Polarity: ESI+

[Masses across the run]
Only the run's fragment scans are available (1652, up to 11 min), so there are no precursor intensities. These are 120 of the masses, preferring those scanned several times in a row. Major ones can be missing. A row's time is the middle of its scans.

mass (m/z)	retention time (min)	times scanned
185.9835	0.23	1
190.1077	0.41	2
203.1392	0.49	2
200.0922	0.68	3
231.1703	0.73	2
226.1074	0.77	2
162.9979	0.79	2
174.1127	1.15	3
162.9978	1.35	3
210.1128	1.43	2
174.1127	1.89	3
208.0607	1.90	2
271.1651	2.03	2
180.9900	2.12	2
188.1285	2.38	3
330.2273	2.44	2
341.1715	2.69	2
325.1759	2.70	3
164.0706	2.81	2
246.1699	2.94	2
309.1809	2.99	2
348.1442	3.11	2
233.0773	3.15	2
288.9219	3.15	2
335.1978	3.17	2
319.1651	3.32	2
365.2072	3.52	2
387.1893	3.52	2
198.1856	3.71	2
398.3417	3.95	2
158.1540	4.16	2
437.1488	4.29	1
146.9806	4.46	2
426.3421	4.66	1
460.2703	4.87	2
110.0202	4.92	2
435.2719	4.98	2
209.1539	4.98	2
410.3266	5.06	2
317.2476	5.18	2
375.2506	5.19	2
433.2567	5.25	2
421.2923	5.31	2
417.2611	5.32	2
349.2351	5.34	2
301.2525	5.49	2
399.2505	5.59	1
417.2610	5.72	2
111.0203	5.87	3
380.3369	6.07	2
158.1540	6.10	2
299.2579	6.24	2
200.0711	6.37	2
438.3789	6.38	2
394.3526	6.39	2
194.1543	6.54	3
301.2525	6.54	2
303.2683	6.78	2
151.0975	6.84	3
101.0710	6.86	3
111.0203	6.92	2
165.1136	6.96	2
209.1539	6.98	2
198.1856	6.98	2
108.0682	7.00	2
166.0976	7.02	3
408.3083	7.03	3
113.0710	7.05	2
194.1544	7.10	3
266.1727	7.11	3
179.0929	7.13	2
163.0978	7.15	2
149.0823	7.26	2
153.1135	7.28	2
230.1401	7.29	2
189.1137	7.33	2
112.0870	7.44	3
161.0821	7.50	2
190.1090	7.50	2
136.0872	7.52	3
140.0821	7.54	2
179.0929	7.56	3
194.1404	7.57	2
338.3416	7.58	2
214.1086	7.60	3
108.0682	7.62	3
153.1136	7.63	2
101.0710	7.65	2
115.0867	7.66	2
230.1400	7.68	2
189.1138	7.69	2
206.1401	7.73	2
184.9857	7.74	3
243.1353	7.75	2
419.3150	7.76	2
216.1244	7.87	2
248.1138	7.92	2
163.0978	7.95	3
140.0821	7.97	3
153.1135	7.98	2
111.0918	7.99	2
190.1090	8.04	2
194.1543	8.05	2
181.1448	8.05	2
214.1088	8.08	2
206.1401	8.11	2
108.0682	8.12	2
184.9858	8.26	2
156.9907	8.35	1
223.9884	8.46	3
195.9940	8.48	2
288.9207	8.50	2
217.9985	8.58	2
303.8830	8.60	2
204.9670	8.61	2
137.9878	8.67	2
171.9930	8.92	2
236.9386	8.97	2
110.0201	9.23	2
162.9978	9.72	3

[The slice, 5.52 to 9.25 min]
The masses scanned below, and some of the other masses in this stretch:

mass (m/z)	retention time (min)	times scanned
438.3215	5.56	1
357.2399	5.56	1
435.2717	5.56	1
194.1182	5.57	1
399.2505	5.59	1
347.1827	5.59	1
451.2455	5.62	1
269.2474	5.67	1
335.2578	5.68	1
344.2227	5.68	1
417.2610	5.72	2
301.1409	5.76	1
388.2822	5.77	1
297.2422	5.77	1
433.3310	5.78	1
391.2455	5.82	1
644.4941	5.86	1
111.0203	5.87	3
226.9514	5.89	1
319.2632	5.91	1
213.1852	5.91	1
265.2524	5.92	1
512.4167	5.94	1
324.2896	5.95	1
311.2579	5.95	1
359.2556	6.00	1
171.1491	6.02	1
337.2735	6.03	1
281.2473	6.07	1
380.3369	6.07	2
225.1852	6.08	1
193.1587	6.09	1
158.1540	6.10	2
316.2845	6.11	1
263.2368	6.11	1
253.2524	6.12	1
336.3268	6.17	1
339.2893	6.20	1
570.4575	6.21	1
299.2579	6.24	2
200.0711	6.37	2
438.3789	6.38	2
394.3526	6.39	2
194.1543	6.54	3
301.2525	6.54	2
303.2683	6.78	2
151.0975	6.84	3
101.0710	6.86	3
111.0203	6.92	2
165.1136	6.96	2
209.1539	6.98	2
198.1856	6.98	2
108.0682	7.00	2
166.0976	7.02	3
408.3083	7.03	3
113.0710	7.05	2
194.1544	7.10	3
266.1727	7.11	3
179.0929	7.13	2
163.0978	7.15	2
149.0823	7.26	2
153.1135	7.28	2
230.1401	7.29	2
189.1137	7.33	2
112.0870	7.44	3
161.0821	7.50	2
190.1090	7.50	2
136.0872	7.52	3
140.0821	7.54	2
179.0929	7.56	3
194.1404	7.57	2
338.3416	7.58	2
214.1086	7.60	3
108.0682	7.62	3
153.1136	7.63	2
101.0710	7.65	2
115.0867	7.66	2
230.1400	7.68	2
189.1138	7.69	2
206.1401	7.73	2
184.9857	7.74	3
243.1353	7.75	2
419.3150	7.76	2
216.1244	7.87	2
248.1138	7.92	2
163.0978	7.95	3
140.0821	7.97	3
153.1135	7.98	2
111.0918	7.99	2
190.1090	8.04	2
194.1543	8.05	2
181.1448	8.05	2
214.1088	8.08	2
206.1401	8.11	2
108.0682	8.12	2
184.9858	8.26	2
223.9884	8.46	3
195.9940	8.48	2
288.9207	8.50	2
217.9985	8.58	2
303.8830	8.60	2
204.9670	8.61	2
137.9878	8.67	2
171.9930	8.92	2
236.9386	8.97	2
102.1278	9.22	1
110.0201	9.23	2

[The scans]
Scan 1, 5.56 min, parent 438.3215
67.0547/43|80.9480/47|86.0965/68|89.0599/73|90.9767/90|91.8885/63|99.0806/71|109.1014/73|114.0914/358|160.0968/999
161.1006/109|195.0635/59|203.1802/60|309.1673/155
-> Ion formula probably C25H44NO5+.
Assigned peaks:
67.0547: C5H7+
86.0965: C5H12N+
99.0806: C6H11O+
109.1014: C8H13+
114.0914: C6H12NO+
160.0968: C7H14NO3+
203.1802: C15H23+

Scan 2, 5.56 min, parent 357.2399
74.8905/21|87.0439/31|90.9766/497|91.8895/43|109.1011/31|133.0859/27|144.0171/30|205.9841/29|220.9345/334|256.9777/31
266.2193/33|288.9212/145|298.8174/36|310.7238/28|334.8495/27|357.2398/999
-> The ion is C21H34NaO3+. This ion alone may not settle the call.

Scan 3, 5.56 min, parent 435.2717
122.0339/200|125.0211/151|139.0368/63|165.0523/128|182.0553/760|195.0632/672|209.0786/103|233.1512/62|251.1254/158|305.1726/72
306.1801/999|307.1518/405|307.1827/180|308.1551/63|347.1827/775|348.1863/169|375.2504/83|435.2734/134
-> Ion formula probably C23H40NaO6+. This scan alone may not settle the call.
Assigned peaks:
125.0211: C4H6NaO3+
139.0368: C5H8NaO3+
165.0523: C7H10NaO3+
195.0632: C8H12NaO4+
209.0786: C9H14NaO4+
233.1512: C13H22NaO2+
251.1254: C12H20NaO4+
305.1726: C16H26NaO4+
307.1518: C15H24NaO5+
347.1827: C18H28NaO5+ (loss of C5H12O)
375.2504: C21H36NaO4+ (loss of C2H4O2)
435.2734: C23H40NaO6+ precursor

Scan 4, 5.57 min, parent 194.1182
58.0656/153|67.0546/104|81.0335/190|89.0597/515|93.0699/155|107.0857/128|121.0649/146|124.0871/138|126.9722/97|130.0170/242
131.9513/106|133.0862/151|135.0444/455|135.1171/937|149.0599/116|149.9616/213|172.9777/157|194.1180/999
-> Ion formula probably C11H16NO2+. This scan alone may not settle the call.
Ranked candidates:
0.18 (3-carboxyphenyl)methyl-trimethylazanium, C[N+](C)(C)Cc1cccc(C(=O)O)c1 as [M]+
0.09 (4-carboxyphenyl)methyl-trimethylazanium, C[N+](C)(C)Cc1ccc(C(=O)O)cc1 as [M]+
0.04 1,3-Benzodioxolylbutanamine, CCC(N)Cc1ccc2c(c1)OCO2 as [M+H]+
0.69 not listed
Assigned peaks:
58.0656: C3H8N+
67.0546: C5H7+
81.0335: C5H5O+
93.0699: C7H9+
107.0857: C8H11+ (loss of C3H5NO2)
121.0649: C8H9O+ (loss of C3H7NO)
135.0444: C8H7O2+ (loss of C3H9N)
135.1171: C10H15+ (loss of CHNO2)
149.0599: C9H9O2+ (loss of C2H7N)
194.1180: C11H16NO2+ precursor

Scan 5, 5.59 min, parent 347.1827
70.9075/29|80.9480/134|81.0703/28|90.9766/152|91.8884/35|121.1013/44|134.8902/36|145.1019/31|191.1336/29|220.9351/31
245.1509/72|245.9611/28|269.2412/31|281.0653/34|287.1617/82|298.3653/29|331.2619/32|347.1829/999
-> Ion formula probably C18H28NaO5+. This scan alone may not settle the call.

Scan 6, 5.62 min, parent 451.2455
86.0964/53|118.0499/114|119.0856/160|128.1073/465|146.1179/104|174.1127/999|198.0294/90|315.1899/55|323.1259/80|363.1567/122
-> By mass alone: 174.1127 C8H16NO3+, 146.1179 C7H16NO2+, 128.1073 C7H14NO+, 119.0856 C9H11+, 118.0499 C4H8NO3+, 86.0964 C5H12N+. Formula: undetermined. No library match.

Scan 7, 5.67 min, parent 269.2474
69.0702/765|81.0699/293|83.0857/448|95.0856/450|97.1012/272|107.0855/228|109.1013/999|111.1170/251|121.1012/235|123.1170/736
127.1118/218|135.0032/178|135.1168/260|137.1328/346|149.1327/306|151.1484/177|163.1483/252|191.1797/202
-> Likely formula C17H32O2 ([M+H]+, ion C17H33O2+).
Ranked candidates for C17H32O2 [M+H]+:
0.16 CC(O)CC1C(C)(O)CCC2C(C)(C)CCCC21C
0.84 not listed
Assigned peaks:
69.0702: C5H9+
81.0699: C6H9+
83.0857: C6H11+
95.0856: C7H11+
97.1012: C7H13+
107.0855: C8H11+
109.1013: C8H13+
111.1170: C8H15+
121.1012: C9H13+
123.1170: C9H15+
127.1118: C8H15O+
135.1168: C10H15+
137.1328: C10H17+
151.1484: C11H19+
191.1797: C14H23+

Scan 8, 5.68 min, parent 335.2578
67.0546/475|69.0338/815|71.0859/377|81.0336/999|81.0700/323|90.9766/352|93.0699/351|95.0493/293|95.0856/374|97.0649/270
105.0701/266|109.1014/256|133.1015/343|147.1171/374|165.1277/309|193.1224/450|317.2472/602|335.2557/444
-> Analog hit: FA 18:4 | [M+H]+ | delta +58.0419 | +C3H6O. Ion C21H35O3+, neutral C21H34O3. The link is tentative.
Assigned peaks:
67.0546: C5H7+
71.0859: C5H11+
81.0336: C5H5O+
81.0700: C6H9+
93.0699: C7H9+
95.0493: C6H7O+
95.0856: C7H11+
97.0649: C6H9O+
105.0701: C8H9+
109.1014: C8H13+
133.1015: C10H13+
147.1171: C11H15+
165.1277: C11H17O+
317.2472: C21H33O2+ (loss of H2O)
335.2557: C21H35O3+ precursor

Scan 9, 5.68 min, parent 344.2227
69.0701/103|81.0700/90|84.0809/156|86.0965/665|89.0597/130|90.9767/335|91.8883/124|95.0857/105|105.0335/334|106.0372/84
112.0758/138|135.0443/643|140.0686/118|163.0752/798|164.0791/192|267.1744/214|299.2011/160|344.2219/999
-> Likely formula C21H29NO3 ([M+H]+, ion C21H30NO3+). Likely class: Benzodioxoles.
Assigned peaks:
69.0701: C5H9+
81.0700: C6H9+
84.0809: C5H10N+
86.0965: C5H12N+
95.0857: C7H11+
105.0335: C7H5O+
112.0758: C6H10NO+
135.0443: C8H7O2+
163.0752: C10H11O2+
267.1744: C19H23O+ (loss of C2H7NO2)
299.2011: C20H27O2+ (loss of CH3NO)
344.2219: C21H30NO3+ precursor

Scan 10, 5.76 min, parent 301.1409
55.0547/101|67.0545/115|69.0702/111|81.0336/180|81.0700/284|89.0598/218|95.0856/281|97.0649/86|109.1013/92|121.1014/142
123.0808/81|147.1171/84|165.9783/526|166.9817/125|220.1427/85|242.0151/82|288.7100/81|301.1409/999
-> Ion formula probably C16H22NaO4+.
Ranked candidates for C16H22O4 [M+Na]+:
0.14 CCCCCCOc1ccc(C(=O)CCC(=O)O)cc1
0.86 not listed
Assigned peaks:
55.0547: C4H7+
67.0545: C5H7+
69.0702: C5H9+
81.0336: C5H5O+
81.0700: C6H9+
95.0856: C7H11+
97.0649: C6H9O+
109.1013: C8H13+
121.1014: C9H13+
123.0808: C8H11O+
147.1171: C11H15+
301.1409: C16H22NaO4+ precursor

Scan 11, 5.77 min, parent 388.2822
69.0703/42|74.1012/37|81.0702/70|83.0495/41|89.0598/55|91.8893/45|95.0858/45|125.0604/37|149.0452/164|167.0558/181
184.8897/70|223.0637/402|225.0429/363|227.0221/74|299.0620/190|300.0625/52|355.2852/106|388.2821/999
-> Likely siloxane background ion.

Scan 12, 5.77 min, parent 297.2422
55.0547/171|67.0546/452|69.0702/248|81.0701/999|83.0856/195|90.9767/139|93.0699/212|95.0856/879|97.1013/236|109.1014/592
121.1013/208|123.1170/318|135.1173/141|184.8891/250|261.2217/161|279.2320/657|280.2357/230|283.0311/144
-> The ion is C18H33O3+. This scan alone may not settle the call.
Assigned peaks:
55.0547: C4H7+
67.0546: C5H7+
69.0702: C5H9+
81.0701: C6H9+
83.0856: C6H11+
93.0699: C7H9+
95.0856: C7H11+
97.1013: C7H13+
109.1014: C8H13+
121.1013: C9H13+
123.1170: C9H15+
135.1173: C10H15+
261.2217: C18H29O+ (loss of 2 H2O)
279.2320: C18H31O2+ (loss of H2O)

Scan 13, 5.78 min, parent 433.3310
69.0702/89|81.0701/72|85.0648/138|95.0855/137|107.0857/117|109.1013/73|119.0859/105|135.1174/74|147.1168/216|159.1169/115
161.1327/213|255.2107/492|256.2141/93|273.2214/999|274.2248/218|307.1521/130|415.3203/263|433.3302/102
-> Likely formula C27H44O4 ([M+H]+, ion C27H45O4+).
Ranked candidates for C27H44O4 [M+H]+:
0.06 Barbourgenin, CC1C2C(CC3C4CCC5CC(O)CCC5(C)C4CCC32C)OC12CCC(CO)CO2
0.05 CC1COC(C2(O)OC3CC4C5CCC6CC(O)CCC6(C)C5CCC4(C)C3C2C)C1
0.89 not listed
Assigned peaks:
69.0702: C5H9+
81.0701: C6H9+
85.0648: C5H9O+
95.0855: C7H11+
107.0857: C8H11+
109.1013: C8H13+
119.0859: C9H11+
135.1174: C10H15+
147.1168: C11H15+
159.1169: C12H15+
161.1327: C12H17+
255.2107: C19H27+
273.2214: C19H29O+
415.3203: C27H43O3+ (loss of H2O)
433.3302: C27H45O4+ precursor

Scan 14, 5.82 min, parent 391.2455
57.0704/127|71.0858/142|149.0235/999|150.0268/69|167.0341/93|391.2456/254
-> Ion formula probably C21H36NaO5+. This ion alone may not settle the call.
Assigned peaks:
57.0704: C4H9+
71.0858: C5H11+
149.0235: C8H5O3+
167.0341: C8H7O4+
391.2456: C21H36NaO5+ precursor

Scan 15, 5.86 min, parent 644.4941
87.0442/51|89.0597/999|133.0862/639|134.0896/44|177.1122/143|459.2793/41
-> Likely formula C32H66O11 ([M+NH4]+, ion C32H70NO11+). Likely class: Organooxygen compounds.
Ranked candidates for C32H66O11 [M+NH4]+:
0.37 CCCCCCCCCCCCOCCOCCOCCOCCOCCOCCOCCOCCOCCOCCO
0.06 CC(C)CC(C)CC(CC(C)C)OCCOCCOCCOCCOCCOCCOCCOCCOCCOCCO
0.04 CCCCCCCCCCC(C)OCCOCCOCCOCCOCCOCCOCCOCCOCCOCCO (in silico)
0.53 not listed
Assigned peaks:
87.0442: C4H7O2+
89.0597: C4H9O2+
133.0862: C6H13O3+
177.1122: C8H17O4+
459.2793: C20H43O11+

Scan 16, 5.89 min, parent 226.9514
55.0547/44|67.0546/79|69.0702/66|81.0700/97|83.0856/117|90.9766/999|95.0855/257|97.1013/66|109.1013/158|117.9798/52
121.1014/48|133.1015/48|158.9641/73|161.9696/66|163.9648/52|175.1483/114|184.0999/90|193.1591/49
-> Likely salt cluster ion.

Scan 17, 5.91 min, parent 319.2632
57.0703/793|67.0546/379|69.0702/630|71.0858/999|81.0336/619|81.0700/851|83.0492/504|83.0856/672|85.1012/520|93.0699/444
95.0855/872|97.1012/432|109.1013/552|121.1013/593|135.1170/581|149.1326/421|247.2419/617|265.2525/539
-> The ion is C21H35O2+.
Assigned peaks:
57.0703: C4H9+
67.0546: C5H7+
69.0702: C5H9+
71.0858: C5H11+
81.0336: C5H5O+
81.0700: C6H9+
83.0492: C5H7O+
83.0856: C6H11+
85.1012: C6H13+
93.0699: C7H9+
95.0855: C7H11+
97.1012: C7H13+
109.1013: C8H13+
121.1013: C9H13+
135.1170: C10H15+
149.1326: C11H17+
247.2419: C18H31+ (loss of C3H4O2)
265.2525: C18H33O+ (loss of C3H2O)

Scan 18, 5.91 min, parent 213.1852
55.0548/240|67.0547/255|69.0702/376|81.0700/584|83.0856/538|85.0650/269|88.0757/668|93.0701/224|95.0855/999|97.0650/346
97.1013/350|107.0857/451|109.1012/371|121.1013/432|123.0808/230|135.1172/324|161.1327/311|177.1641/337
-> Likely formula C13H24O2 ([M+H]+, ion C13H25O2+).
Assigned peaks:
55.0548: C4H7+
67.0547: C5H7+
69.0702: C5H9+
81.0700: C6H9+
83.0856: C6H11+
85.0650: C5H9O+
93.0701: C7H9+
95.0855: C7H11+
97.0650: C6H9O+
97.1013: C7H13+
107.0857: C8H11+
109.1012: C8H13+
135.1172: C10H15+
161.1327: C12H17+
177.1641: C13H21+ (loss of 2 H2O)

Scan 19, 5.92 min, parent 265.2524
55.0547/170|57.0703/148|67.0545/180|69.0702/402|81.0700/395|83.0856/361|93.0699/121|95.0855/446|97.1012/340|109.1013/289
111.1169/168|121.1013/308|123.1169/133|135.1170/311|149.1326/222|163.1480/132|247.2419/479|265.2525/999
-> The ion is C18H33O+. Likely class: Fatty Acyls.
Assigned peaks:
55.0547: C4H7+
57.0703: C4H9+
67.0545: C5H7+
69.0702: C5H9+
81.0700: C6H9+
83.0856: C6H11+
93.0699: C7H9+
95.0855: C7H11+
97.1012: C7H13+
109.1013: C8H13+
111.1169: C8H15+
121.1013: C9H13+
123.1169: C9H15+
135.1170: C10H15+
149.1326: C11H17+
163.1480: C12H19+
247.2419: C18H31+ (loss of H2O)
265.2525: C18H33O+ precursor

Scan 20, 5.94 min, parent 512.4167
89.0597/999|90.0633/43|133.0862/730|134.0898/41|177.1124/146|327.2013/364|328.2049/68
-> Likely formula C26H54O8 ([M+NH4]+, ion C26H58NO8+).
Assigned peaks:
89.0597: C4H9O2+
133.0862: C6H13O3+
177.1124: C8H17O4+
327.2013: C14H31O8+

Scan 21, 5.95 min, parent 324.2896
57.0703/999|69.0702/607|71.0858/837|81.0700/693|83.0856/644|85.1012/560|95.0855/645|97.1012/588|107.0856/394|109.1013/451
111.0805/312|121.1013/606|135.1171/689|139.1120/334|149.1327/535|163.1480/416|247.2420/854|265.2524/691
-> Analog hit: FA 18:1 amide | [M+H]+ | delta +42.0106 | +C2H2O. Ion C20H38NO2+, neutral C20H37NO2. Suggests an acetyl group added. The formula is firmer than the structure.
Assigned peaks:
57.0703: C4H9+
69.0702: C5H9+
71.0858: C5H11+
81.0700: C6H9+
83.0856: C6H11+
85.1012: C6H13+
95.0855: C7H11+
97.1012: C7H13+
107.0856: C8H11+
109.1013: C8H13+
111.0805: C7H11O+
121.1013: C9H13+
135.1171: C10H15+
139.1120: C9H15O+
149.1327: C11H17+
163.1480: C12H19+
247.2420: C18H31+ (loss of C2H7NO2)
265.2524: C18H33O+ (loss of C2H5NO)

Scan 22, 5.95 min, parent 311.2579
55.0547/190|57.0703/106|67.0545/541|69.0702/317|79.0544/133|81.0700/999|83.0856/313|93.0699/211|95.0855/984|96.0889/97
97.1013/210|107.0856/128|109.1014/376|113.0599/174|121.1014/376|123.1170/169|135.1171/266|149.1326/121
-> The ion is C19H35O3+. Likely class: Fatty Acyls.
Assigned peaks:
55.0547: C4H7+
57.0703: C4H9+
67.0545: C5H7+
69.0702: C5H9+
79.0544: C6H7+
81.0700: C6H9+
83.0856: C6H11+
93.0699: C7H9+
95.0855: C7H11+
97.1013: C7H13+
107.0856: C8H11+
109.1014: C8H13+
113.0599: C6H9O2+
121.1014: C9H13+
123.1170: C9H15+
135.1171: C10H15+
149.1326: C11H17+

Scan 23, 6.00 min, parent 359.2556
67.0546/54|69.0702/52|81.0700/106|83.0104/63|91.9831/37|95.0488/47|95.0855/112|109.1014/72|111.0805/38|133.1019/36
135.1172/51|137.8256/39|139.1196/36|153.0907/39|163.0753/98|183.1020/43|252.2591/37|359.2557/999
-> The ion is C21H36NaO3+. This ion alone may not settle the call.
Assigned peaks:
67.0546: C5H7+
69.0702: C5H9+
81.0700: C6H9+
83.0104: C2H4NaO2+
95.0488: C6H7O+
95.0855: C7H11+
109.1014: C8H13+
111.0805: C7H11O+
133.1019: C10H13+
135.1172: C10H15+
153.0907: C9H13O2+
163.0753: C10H11O2+
183.1020: C10H15O3+
359.2557: C21H36NaO3+ precursor

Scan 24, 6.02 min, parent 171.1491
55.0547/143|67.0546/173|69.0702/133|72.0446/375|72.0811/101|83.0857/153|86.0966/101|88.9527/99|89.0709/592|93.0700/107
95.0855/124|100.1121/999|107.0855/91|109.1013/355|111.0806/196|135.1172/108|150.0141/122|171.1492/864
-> Likely formula C9H18N2O ([M+H]+, ion C9H19N2O+).
Ranked candidates for C9H18N2O [M+H]+:
0.04 3-amino-N-cyclohexylpropanamide, NCCC(=O)NC1CCCCC1
0.04 1-Cyclohexyl-3-ethylurea, CCNC(=O)NC1CCCCC1
0.03 2-amino-N-cyclohexylpropanamide, CC(N)C(=O)NC1CCCCC1
0.89 not listed
Assigned peaks:
55.0547: C4H7+
67.0546: C5H7+
69.0702: C5H9+
72.0446: C3H6NO+ (loss of C6H13N)
72.0811: C4H10N+ (loss of C5H9NO)
83.0857: C6H11+ (loss of C3H8N2O)
86.0966: C5H12N+ (loss of C4H7NO)
89.0709: C3H9N2O+ (loss of C6H10)
93.0700: C7H9+
95.0855: C7H11+ (loss of C2H8N2O)
100.1121: C6H14N+ (loss of C3H5NO)
107.0855: C8H11+
109.1013: C8H13+ (loss of CH6N2O)
111.0806: C7H11O+ (loss of C2H8N2)
171.1492: C9H19N2O+ precursor

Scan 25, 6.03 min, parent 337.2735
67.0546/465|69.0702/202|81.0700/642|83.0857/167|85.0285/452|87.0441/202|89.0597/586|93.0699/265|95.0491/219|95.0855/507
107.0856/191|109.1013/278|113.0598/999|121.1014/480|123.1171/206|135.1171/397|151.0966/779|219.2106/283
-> The ion is C21H37O3+.
Ranked candidates for C21H36O3 [M+H]+:
0.14 CCCCCC=CCC=CCCCCCC=CC(=O)CC(O)CO (in silico)
0.03 CCCCCCCCC=CC=C(C)C1CCCC(CC(=O)OC)O1
0.83 not listed
Assigned peaks:
67.0546: C5H7+
69.0702: C5H9+
81.0700: C6H9+
83.0857: C6H11+
85.0285: C4H5O2+
87.0441: C4H7O2+
93.0699: C7H9+
95.0491: C6H7O+
95.0855: C7H11+
107.0856: C8H11+
109.1013: C8H13+
113.0598: C6H9O2+
121.1014: C9H13+
123.1171: C9H15+
135.1171: C10H15+
219.2106: C16H27+

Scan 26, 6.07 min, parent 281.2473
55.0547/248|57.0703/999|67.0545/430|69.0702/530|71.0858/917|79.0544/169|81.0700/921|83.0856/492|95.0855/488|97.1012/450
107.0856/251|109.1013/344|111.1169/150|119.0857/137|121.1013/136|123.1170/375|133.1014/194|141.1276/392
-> The ion is C18H33O2+. Likely class: Fatty Acyls.
Assigned peaks:
55.0547: C4H7+
57.0703: C4H9+
67.0545: C5H7+
69.0702: C5H9+
71.0858: C5H11+
79.0544: C6H7+
81.0700: C6H9+
83.0856: C6H11+
95.0855: C7H11+
97.1012: C7H13+
107.0856: C8H11+
109.1013: C8H13+
111.1169: C8H15+
119.0857: C9H11+
121.1013: C9H13+
123.1170: C9H15+
133.1014: C10H13+
141.1276: C9H17O+

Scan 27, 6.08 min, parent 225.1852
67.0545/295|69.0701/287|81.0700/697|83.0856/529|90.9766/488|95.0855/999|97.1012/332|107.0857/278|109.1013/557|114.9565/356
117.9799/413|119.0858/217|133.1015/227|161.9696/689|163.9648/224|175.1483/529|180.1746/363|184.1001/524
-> The ion is C14H25O2+.
Assigned peaks:
67.0545: C5H7+
69.0701: C5H9+
81.0700: C6H9+
83.0856: C6H11+
95.0855: C7H11+
97.1012: C7H13+
107.0857: C8H11+
109.1013: C8H13+
119.0858: C9H11+
175.1483: C13H19+

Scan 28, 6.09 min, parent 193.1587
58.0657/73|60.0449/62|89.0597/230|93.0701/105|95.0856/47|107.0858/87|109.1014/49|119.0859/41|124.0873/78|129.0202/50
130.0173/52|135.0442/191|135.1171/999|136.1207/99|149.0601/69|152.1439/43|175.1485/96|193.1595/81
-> The ion is C13H21O+. May be an in-source fragment.
Assigned peaks:
93.0701: C7H9+
95.0856: C7H11+ (loss of C6H10O)
107.0858: C8H11+ (loss of C5H10O)
109.1014: C8H13+ (loss of C5H8O)
119.0859: C9H11+ (loss of C4H10O)
135.1171: C10H15+ (loss of C3H6O)
175.1485: C13H19+ (loss of H2O)
193.1595: C13H21O+ precursor

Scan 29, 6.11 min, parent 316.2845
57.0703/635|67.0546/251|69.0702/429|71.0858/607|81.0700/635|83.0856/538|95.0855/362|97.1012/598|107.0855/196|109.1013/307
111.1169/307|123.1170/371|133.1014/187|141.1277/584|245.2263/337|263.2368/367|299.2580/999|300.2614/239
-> Level 3: related to the [M+NH4]+ ion of Neodihydroprotolichesterinic acid, CC1C(=O)OC(CCCCCCCCCC(C)(C)C)C1C(=O)O, with -CO (-27.9949 Da). Ion C18H38NO3+, neutral C18H34O3. The formula is firmer than the structure.
Assigned peaks:
57.0703: C4H9+
67.0546: C5H7+
69.0702: C5H9+
71.0858: C5H11+
81.0700: C6H9+
83.0856: C6H11+
95.0855: C7H11+
97.1012: C7H13+
107.0855: C8H11+
109.1013: C8H13+
111.1169: C8H15+
123.1170: C9H15+
133.1014: C10H13+
245.2263: C18H29+
263.2368: C18H31O+ (loss of 2 H2O + NH3)
299.2580: C18H35O3+ (loss of NH3)

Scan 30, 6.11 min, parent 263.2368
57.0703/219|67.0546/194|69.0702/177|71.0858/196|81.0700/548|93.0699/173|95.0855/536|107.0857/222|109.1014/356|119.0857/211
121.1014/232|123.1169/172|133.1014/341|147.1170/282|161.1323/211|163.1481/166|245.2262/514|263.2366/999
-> Comes out with scan 29, and together they fit one molecule, C18H34O3, as [M+NH4]+ there and [M+H-2H2O]+ here. So this ion is probably C18H31O+.
Assigned peaks:
57.0703: C4H9+
67.0546: C5H7+
69.0702: C5H9+
71.0858: C5H11+
81.0700: C6H9+
93.0699: C7H9+
95.0855: C7H11+
107.0857: C8H11+
109.1014: C8H13+
119.0857: C9H11+
121.1014: C9H13+
123.1169: C9H15+
133.1014: C10H13+
147.1170: C11H15+
161.1323: C12H17+
163.1481: C12H19+
245.2262: C18H29+ (loss of H2O)
263.2366: C18H31O+ precursor

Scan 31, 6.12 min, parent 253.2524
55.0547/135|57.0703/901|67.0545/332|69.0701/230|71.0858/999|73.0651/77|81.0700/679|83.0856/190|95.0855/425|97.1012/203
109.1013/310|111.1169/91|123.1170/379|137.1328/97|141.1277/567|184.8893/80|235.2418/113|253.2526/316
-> The ion is C17H33O+. Likely class: Fatty Acyls.
Assigned peaks:
55.0547: C4H7+
57.0703: C4H9+
67.0545: C5H7+
69.0701: C5H9+
71.0858: C5H11+
73.0651: C4H9O+
81.0700: C6H9+
83.0856: C6H11+
95.0855: C7H11+
97.1012: C7H13+
109.1013: C8H13+
111.1169: C8H15+
123.1170: C9H15+
137.1328: C10H17+
141.1277: C9H17O+
235.2418: C17H31+ (loss of H2O)
253.2526: C17H33O+ precursor

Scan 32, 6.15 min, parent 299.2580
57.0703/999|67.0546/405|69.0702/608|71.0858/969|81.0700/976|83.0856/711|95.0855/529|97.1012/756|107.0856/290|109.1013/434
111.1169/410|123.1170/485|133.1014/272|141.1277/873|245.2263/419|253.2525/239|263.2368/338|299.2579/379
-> The ion is C18H35O3+. Likely class: Fatty Acyls.
Assigned peaks:
57.0703: C4H9+
67.0546: C5H7+
69.0702: C5H9+
71.0858: C5H11+
81.0700: C6H9+
83.0856: C6H11+
95.0855: C7H11+
97.1012: C7H13+
107.0856: C8H11+
109.1013: C8H13+
111.1169: C8H15+
123.1170: C9H15+
133.1014: C10H13+
141.1277: C9H17O+
245.2263: C18H29+ (loss of 3 H2O)
253.2525: C17H33O+ (loss of CH2O2)
263.2368: C18H31O+ (loss of 2 H2O)
299.2579: C18H35O3+ precursor

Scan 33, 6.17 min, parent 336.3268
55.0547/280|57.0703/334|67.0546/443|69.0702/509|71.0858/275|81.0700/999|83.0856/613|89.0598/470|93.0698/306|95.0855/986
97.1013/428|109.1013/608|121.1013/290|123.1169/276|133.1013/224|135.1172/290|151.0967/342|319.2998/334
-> Likely formula C22H41NO ([M+H]+, ion C22H42NO+).
Assigned peaks:
55.0547: C4H7+
57.0703: C4H9+
67.0546: C5H7+
69.0702: C5H9+
71.0858: C5H11+
81.0700: C6H9+
83.0856: C6H11+
93.0698: C7H9+
95.0855: C7H11+
97.1013: C7H13+
109.1013: C8H13+
121.1013: C9H13+
123.1169: C9H15+
133.1013: C10H13+
135.1172: C10H15+
319.2998: C22H39O+ (loss of NH3)

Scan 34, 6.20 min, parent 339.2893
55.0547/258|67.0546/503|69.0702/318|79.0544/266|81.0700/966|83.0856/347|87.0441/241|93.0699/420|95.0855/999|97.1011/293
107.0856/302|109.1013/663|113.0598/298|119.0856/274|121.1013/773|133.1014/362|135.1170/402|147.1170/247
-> The ion is C21H39O3+.
Assigned peaks:
55.0547: C4H7+
67.0546: C5H7+
69.0702: C5H9+
79.0544: C6H7+
81.0700: C6H9+
83.0856: C6H11+
87.0441: C4H7O2+
93.0699: C7H9+
95.0855: C7H11+
97.1011: C7H13+
107.0856: C8H11+
109.1013: C8H13+
113.0598: C6H9O2+
119.0856: C9H11+
121.1013: C9H13+
133.1014: C10H13+
135.1170: C10H15+
147.1170: C11H15+

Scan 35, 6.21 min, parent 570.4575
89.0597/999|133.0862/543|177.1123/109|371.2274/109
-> Likely formula C29H60O9 ([M+NH4]+, ion C29H64NO9+). Likely class: Organooxygen compounds.
Ranked candidates for C29H60O9 [M+NH4]+:
0.26 CCCCCCCCCCCC(C)OCCOCCOCCOCCOCCOCCOCCOCCO
0.14 CCCCCCCCCCCCCOCCOCCOCCOCCOCCOCCOCCOCCO
0.04 CCCCCCCCCCC(CC)OCCOCCOCCOCCOCCOCCOCCOCCO (in silico)
0.03 CCCCCCC(CCCCCC)OCCOCCOCCOCCOCCOCCOCCOCCO (in silico)
0.53 not listed
Assigned peaks:
89.0597: C4H9O2+
133.0862: C6H13O3+
177.1123: C8H17O4+
371.2274: C16H35O9+

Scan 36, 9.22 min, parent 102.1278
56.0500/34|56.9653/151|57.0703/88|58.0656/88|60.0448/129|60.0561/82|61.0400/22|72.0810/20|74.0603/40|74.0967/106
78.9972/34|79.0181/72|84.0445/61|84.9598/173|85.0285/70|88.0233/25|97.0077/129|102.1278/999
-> Likely formula C6H15N ([M+H]+, ion C6H16N+).

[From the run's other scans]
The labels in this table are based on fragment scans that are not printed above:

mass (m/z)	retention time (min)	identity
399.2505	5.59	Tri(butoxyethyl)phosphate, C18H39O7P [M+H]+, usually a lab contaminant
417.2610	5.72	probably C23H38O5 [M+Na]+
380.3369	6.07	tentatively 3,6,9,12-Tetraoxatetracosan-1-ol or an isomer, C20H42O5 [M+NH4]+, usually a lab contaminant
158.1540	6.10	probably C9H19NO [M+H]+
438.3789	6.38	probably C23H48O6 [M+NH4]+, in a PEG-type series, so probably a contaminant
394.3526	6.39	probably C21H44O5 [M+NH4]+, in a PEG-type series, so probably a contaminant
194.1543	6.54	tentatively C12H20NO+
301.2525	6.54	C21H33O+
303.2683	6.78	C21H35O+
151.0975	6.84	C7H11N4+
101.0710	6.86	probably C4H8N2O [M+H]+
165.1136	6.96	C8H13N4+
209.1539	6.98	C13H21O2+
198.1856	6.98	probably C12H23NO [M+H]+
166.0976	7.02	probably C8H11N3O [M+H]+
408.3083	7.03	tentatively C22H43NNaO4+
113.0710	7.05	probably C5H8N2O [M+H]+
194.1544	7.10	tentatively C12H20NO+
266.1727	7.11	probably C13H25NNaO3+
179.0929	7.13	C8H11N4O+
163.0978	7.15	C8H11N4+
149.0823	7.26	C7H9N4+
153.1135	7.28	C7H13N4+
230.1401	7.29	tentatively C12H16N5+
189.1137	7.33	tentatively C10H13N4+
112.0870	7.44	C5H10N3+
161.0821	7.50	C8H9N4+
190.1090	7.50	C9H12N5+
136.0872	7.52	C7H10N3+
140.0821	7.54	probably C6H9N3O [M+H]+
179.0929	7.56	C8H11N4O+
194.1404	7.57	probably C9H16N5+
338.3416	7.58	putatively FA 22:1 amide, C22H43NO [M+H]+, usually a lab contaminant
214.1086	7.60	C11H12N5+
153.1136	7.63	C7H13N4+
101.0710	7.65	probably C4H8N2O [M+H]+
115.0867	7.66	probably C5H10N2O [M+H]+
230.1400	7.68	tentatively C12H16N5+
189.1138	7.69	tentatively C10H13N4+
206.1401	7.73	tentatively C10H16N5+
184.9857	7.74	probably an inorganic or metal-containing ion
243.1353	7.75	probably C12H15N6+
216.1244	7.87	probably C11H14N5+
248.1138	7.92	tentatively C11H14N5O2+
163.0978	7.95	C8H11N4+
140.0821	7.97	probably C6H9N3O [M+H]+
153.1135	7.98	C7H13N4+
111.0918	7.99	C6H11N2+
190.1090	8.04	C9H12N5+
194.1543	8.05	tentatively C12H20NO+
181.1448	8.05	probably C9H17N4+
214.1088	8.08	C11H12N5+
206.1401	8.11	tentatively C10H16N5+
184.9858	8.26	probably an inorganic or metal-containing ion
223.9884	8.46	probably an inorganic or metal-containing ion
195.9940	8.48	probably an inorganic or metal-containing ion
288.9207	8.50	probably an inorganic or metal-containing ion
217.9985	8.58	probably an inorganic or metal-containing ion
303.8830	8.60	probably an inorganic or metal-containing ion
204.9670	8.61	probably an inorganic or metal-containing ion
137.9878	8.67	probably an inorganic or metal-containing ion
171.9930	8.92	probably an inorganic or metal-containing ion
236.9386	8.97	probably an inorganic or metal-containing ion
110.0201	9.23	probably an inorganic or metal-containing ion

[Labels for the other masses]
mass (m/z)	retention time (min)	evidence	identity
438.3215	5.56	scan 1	tentatively C25H44NO5+
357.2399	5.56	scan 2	probably C21H34NaO3+
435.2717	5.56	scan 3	tentatively C23H40NaO6+
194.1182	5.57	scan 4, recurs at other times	tentatively C11H16NO2+ (perhaps background, or a peak's tail)
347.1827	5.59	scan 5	tentatively C18H28NaO5+
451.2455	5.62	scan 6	unknown
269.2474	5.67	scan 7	probably C17H32O2 [M+H]+
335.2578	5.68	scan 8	probably C21H34O3 [M+H]+
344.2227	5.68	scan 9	probably C21H29NO3 [M+H]+
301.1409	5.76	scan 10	tentatively C16H22NaO4+
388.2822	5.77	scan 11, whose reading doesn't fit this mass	unknown
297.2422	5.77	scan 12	probably C18H33O3+
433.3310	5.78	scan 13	probably C27H44O4 [M+H]+
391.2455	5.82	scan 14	tentatively C21H36NaO5+
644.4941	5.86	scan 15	probably C32H66O11 [M+NH4]+, in a PEG-type series, so probably a contaminant
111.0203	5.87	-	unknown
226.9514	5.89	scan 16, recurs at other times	probably a salt cluster ion (perhaps background, or a peak's tail)
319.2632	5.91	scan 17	C21H35O2+
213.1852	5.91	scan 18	probably C13H24O2 [M+H]+
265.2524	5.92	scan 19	C18H33O+
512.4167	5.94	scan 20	probably C26H54O8 [M+NH4]+, in a PEG-type series, so probably a contaminant
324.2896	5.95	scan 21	probably C20H37NO2 [M+H]+
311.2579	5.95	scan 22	C19H35O3+
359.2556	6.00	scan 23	probably C21H36NaO3+
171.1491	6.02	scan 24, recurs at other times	probably C9H18N2O [M+H]+ (perhaps background, or a peak's tail)
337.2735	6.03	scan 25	C21H37O3+
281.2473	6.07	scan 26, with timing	probably [M+H-H2O]+ of the molecule that gives 316.2845 (C18H34O3)
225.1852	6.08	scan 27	C14H25O2+
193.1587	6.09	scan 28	C13H21O+
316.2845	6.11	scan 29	probably C18H34O3 [M+NH4]+
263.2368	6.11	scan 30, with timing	probably [M+H-2H2O]+ of the molecule that gives 316.2845 (C18H34O3)
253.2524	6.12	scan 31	C17H33O+
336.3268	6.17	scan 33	probably C22H41NO [M+H]+
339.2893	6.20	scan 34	C21H39O3+
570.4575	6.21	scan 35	probably C29H60O9 [M+NH4]+, in a PEG-type series, so probably a contaminant
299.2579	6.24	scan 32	C18H35O3+
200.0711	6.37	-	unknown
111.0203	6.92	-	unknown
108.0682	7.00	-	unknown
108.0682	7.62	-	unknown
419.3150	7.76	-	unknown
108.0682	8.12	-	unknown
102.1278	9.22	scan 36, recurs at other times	probably C6H15N [M+H]+ (perhaps background, or a peak's tail)

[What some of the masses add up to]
- At 6.11 min, 3 masses probably come from one molecule, C18H34O3: 316.2845 [M+NH4]+, 281.2473 [M+H-H2O]+ and 263.2368 [M+H-2H2O]+.